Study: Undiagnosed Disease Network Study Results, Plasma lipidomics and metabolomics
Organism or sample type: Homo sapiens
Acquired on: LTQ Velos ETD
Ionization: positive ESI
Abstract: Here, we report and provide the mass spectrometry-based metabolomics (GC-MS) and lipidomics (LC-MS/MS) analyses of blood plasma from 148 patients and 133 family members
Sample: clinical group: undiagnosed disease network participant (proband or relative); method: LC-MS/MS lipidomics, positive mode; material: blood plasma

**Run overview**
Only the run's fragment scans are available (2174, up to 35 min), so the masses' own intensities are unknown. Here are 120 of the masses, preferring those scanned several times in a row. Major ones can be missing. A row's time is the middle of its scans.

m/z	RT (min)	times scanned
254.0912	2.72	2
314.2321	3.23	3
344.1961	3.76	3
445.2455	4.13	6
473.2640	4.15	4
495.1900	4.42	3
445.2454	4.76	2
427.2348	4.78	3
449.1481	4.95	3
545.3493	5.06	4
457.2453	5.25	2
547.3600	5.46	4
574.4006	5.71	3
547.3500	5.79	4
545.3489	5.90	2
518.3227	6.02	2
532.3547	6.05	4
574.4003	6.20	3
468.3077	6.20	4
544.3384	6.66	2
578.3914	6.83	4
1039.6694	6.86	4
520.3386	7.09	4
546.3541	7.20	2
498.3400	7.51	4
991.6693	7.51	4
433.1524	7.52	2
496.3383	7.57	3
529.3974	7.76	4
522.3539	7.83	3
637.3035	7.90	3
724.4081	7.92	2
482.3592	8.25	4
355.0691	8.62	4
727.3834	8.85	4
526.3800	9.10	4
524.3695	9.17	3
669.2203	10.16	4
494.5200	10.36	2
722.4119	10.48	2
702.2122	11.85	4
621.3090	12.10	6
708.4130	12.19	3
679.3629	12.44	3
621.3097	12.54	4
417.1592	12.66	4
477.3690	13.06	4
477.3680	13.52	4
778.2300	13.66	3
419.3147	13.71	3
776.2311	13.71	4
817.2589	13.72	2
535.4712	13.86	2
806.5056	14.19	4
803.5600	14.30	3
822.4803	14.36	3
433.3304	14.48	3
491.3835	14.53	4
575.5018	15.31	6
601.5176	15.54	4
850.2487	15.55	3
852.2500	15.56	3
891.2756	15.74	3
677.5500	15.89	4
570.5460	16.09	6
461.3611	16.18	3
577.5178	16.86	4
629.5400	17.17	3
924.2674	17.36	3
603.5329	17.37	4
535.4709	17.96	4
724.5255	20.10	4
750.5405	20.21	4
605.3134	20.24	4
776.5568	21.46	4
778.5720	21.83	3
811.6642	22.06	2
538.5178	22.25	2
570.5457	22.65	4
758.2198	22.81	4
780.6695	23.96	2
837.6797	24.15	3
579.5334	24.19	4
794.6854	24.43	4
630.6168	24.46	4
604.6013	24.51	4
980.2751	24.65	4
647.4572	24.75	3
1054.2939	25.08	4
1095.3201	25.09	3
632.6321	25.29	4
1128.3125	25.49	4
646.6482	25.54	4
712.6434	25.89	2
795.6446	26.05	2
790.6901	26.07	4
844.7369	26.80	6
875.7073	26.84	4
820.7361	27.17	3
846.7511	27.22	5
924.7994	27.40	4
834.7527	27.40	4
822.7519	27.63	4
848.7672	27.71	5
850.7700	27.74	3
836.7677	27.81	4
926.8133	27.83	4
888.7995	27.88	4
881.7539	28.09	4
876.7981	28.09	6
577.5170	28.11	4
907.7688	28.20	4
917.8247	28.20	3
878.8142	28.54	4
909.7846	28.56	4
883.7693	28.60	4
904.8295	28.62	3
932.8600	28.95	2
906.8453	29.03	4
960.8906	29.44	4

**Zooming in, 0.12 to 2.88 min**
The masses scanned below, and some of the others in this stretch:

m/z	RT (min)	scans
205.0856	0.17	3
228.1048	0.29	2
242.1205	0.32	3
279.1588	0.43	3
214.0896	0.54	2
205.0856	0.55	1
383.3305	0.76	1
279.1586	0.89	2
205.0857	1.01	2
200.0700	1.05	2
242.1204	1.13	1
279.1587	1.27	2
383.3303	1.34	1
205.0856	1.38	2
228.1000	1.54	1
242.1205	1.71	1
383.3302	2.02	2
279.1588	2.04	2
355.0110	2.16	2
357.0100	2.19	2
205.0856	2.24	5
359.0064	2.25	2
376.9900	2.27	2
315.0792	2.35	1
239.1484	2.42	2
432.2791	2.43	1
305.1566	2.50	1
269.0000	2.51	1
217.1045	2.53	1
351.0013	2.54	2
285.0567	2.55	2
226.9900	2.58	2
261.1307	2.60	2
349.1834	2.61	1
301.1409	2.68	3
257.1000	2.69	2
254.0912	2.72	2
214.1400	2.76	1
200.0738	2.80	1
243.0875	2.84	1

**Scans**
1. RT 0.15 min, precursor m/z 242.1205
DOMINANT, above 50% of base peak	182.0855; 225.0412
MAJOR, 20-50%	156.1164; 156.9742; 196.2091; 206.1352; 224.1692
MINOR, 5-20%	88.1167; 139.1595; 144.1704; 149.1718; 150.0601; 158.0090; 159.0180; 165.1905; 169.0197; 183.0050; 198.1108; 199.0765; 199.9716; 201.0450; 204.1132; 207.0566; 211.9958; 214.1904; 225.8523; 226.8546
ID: Tentative composition C12H20NO2S+. This scan alone may not settle the call. Some main peaks are unassigned, so the spectrum may be mixed.

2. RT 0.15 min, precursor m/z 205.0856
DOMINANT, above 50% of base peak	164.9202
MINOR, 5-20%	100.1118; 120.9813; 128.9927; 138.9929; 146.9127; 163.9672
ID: Reads as inorganic or metal-containing ion. This scan alone may not settle the call. Confidence 0.78.

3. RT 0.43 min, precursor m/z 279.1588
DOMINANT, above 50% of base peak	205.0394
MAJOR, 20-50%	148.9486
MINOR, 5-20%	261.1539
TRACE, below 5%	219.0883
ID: Tentative composition C16H23O4+. This scan alone may not settle the call. Some main peaks are unassigned, so the spectrum may be mixed.

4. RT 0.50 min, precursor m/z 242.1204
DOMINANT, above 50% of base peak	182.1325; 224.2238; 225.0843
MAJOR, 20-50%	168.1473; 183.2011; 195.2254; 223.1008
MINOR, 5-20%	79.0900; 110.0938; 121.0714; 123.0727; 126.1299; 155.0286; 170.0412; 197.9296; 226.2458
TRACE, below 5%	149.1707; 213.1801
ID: Tentative composition C12H20NO2S+. This scan alone may not settle the call. Some main peaks are unassigned, so the spectrum may be mixed.

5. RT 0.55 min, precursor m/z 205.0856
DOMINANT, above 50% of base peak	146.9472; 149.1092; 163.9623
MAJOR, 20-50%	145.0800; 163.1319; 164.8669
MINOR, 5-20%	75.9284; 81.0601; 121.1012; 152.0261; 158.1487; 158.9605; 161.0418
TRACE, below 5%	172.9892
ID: Tentative composition C12H13O3+. This scan alone may not settle the call. Some main peaks are unassigned, so the spectrum may be mixed.

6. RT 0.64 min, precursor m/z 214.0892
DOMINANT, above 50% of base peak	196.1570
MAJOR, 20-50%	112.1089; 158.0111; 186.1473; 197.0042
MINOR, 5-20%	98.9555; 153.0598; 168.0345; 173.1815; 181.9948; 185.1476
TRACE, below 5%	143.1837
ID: Tentative composition C10H16NO2S+. This scan alone may not settle the call. Some main peaks are unassigned, so the spectrum may be mixed.

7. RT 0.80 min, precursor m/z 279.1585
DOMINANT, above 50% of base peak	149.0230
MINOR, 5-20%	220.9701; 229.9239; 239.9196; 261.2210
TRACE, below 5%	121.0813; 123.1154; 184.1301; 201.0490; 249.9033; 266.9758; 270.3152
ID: Ion C16H23O4+, likely [M+H]+ of C16H22O4; structure open. Confidence 0.90. Class: Benzene and substituted derivatives. This scan alone may not settle the call.
Annotated peaks:
  149.0230: C8H5O3+
Ranked candidates for C16H22O4 [M+H]+:
  Dibutyl phthalate, CCCCOC(=O)c1ccccc1C(=O)OCCCC: 0.29
  Diisobutyl phthalate, CC(C)COC(=O)c1ccccc1C(=O)OCC(C)C: 0.09
  MEHP, CCCCC(CC)COC(=O)c1ccccc1C(=O)O: 0.06
  Octyl hydrogen phthalate, CCCCCCCCOC(=O)c1ccccc1C(=O)O: 0.04
  none of these: 0.52

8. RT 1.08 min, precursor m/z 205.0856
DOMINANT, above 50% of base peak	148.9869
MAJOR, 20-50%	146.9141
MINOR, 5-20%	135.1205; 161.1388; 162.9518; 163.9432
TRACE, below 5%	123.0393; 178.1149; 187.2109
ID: Tentative composition C12H13O3+. This scan alone may not settle the call. Some main peaks are unassigned, so the spectrum may be mixed.

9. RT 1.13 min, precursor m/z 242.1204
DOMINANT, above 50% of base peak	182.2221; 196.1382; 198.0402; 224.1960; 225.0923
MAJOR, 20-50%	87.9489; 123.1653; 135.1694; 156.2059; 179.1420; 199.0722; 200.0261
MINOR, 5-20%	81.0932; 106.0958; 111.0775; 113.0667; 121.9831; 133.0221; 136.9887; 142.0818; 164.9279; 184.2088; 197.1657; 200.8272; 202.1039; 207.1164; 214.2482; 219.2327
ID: Tentative composition C12H20NO2S+. This scan alone may not settle the call. Some main peaks are unassigned, so the spectrum may be mixed.

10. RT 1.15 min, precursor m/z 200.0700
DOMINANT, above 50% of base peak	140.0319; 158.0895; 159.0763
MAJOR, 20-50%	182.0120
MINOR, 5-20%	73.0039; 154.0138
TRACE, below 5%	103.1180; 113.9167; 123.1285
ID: No confident match or formula.

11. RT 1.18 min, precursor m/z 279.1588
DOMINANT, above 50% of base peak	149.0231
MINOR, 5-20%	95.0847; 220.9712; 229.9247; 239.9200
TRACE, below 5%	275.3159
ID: Ion C16H23O4+, likely [M+H]+ of C16H22O4; structure open. Confidence 0.90. Class: Benzene and substituted derivatives. This scan alone may not settle the call.
Annotated peaks:
  95.0847: C7H11+
  149.0231: C8H5O3+
Ranked candidates for C16H22O4 [M+H]+:
  Dibutyl phthalate, CCCCOC(=O)c1ccccc1C(=O)OCCCC: 0.29
  Diisobutyl phthalate, CC(C)COC(=O)c1ccccc1C(=O)OCC(C)C: 0.09
  MEHP, CCCCC(CC)COC(=O)c1ccccc1C(=O)O: 0.06
  Octyl hydrogen phthalate, CCCCCCCCOC(=O)c1ccccc1C(=O)O: 0.04
  none of these: 0.52

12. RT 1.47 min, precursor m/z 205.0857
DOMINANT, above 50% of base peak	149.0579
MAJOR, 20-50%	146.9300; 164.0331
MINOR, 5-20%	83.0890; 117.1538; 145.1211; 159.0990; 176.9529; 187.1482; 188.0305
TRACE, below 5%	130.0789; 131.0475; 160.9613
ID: Tentative composition C12H13O3+. This scan alone may not settle the call. Some main peaks are unassigned, so the spectrum may be mixed.

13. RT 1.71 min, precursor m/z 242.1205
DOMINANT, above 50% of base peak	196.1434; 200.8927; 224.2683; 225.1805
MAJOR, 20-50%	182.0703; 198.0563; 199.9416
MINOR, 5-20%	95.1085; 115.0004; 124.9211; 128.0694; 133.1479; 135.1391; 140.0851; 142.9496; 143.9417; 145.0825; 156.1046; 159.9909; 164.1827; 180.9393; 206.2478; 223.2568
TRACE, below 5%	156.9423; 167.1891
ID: Tentative composition C12H20NO2S+. This scan alone may not settle the call. Some main peaks are unassigned, so the spectrum may be mixed.

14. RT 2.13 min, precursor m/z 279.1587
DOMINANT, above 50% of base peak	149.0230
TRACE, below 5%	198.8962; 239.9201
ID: Ion C16H23O4+, likely [M+H]+ of C16H22O4; structure open. Confidence 0.91. Class: Benzene and substituted derivatives.
Annotated peaks:
  149.0230: C8H5O3+

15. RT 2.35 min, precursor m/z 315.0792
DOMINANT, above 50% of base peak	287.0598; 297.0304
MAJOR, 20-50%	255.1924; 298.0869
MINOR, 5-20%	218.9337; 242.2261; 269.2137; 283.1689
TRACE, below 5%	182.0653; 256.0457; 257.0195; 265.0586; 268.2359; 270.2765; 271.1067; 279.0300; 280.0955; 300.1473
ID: Tentative composition C10H16N2NaO8+. Another ion of the same compound would help confirm this. Some main peaks are unassigned, so the spectrum may be mixed.

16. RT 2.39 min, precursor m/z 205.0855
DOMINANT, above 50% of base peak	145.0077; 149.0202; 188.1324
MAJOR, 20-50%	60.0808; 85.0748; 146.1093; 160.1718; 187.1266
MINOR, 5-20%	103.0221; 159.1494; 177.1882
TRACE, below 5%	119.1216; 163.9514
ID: Tentative composition C12H13O3+. This scan alone may not settle the call. Some main peaks are unassigned, so the spectrum may be mixed.

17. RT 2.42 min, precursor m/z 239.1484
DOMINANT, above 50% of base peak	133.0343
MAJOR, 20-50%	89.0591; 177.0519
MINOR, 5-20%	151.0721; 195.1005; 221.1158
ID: Composition C10H23O6+; not identified further. This scan alone may not settle the call. Some main peaks are unassigned, so the spectrum may be mixed.

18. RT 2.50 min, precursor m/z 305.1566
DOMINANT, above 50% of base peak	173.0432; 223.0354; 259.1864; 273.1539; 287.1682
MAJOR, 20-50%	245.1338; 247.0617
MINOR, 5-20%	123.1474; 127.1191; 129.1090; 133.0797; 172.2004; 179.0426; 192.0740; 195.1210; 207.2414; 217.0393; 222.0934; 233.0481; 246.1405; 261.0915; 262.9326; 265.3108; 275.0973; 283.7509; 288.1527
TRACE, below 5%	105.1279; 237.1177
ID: Tentative composition C12H26NaO7+. Another ion of the same compound would help confirm this.

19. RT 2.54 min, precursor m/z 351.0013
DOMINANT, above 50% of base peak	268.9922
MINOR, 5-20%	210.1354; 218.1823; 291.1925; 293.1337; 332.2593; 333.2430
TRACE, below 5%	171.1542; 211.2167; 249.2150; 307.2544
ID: Reads as salt cluster ion (C8H12O8Na5+). This scan alone may not settle the call. Confidence 0.95.

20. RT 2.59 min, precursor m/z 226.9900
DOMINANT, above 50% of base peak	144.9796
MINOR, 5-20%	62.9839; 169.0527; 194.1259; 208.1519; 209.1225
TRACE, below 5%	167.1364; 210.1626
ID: Reads as inorganic or metal-containing ion. This scan alone may not settle the call. Confidence 0.78.

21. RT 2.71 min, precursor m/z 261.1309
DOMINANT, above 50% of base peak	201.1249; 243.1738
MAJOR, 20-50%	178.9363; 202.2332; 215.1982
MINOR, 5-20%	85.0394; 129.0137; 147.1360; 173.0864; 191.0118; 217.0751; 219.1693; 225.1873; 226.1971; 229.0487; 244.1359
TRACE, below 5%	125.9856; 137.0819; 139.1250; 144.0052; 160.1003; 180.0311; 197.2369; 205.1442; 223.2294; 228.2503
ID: Tentative composition C10H22NaO6+. Another ion of the same compound would help confirm this. Some main peaks are unassigned, so the spectrum may be mixed.

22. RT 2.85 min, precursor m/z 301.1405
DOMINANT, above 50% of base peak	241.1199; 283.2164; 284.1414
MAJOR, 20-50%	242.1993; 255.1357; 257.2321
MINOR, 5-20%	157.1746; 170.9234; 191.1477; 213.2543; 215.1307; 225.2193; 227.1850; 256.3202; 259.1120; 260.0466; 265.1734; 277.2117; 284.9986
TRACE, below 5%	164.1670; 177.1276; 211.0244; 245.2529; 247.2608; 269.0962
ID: Tentative composition C16H22NaO4+.

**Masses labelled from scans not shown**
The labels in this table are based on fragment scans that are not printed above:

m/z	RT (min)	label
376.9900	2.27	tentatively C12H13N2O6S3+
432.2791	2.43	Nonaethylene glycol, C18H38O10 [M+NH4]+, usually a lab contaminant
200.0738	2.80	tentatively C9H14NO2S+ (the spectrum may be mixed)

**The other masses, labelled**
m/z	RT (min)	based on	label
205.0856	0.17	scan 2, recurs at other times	probably an inorganic or metal-containing ion (perhaps background, or a peak's tail)
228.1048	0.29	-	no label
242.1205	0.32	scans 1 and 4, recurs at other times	tentatively C12H20NO2S+ (the spectrum may be mixed) (perhaps background, or a peak's tail)
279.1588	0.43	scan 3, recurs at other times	tentatively C16H23O4+ (the spectrum may be mixed) (perhaps background, or a peak's tail)
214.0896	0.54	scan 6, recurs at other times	tentatively C10H16NO2S+ (the spectrum may be mixed) (perhaps background, or a peak's tail)
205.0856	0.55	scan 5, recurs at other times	tentatively C12H13O3+ (the spectrum may be mixed) (perhaps background, or a peak's tail)
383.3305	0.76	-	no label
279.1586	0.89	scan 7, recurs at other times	probably C16H22O4 [M+H]+ (perhaps background, or a peak's tail)
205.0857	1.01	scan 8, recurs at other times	tentatively C12H13O3+ (the spectrum may be mixed) (perhaps background, or a peak's tail)
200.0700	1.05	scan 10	no label
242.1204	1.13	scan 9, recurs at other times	tentatively C12H20NO2S+ (the spectrum may be mixed) (perhaps background, or a peak's tail)
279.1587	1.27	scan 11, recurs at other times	probably C16H22O4 [M+H]+ (perhaps background, or a peak's tail)
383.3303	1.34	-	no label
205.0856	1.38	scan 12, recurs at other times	tentatively C12H13O3+ (the spectrum may be mixed) (perhaps background, or a peak's tail)
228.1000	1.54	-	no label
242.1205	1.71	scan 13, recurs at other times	tentatively C12H20NO2S+ (the spectrum may be mixed) (perhaps background, or a peak's tail)
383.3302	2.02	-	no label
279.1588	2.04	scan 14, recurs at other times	probably C16H22O4 [M+H]+ (perhaps background, or a peak's tail)
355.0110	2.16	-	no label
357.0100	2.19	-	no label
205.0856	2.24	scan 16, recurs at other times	tentatively C12H13O3+ (the spectrum may be mixed) (perhaps background, or a peak's tail)
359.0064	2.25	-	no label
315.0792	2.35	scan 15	tentatively C10H16N2NaO8+ (the spectrum may be mixed)
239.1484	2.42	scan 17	probably C10H23O6+ (the spectrum may be mixed)
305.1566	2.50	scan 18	tentatively C12H26NaO7+
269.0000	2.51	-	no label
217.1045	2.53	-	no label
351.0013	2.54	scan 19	probably a salt cluster ion
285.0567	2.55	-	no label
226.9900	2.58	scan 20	probably an inorganic or metal-containing ion
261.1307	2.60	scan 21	tentatively C10H22NaO6+ (the spectrum may be mixed)
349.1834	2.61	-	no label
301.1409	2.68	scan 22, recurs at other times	tentatively C16H22NaO4+ (perhaps background, or a peak's tail)
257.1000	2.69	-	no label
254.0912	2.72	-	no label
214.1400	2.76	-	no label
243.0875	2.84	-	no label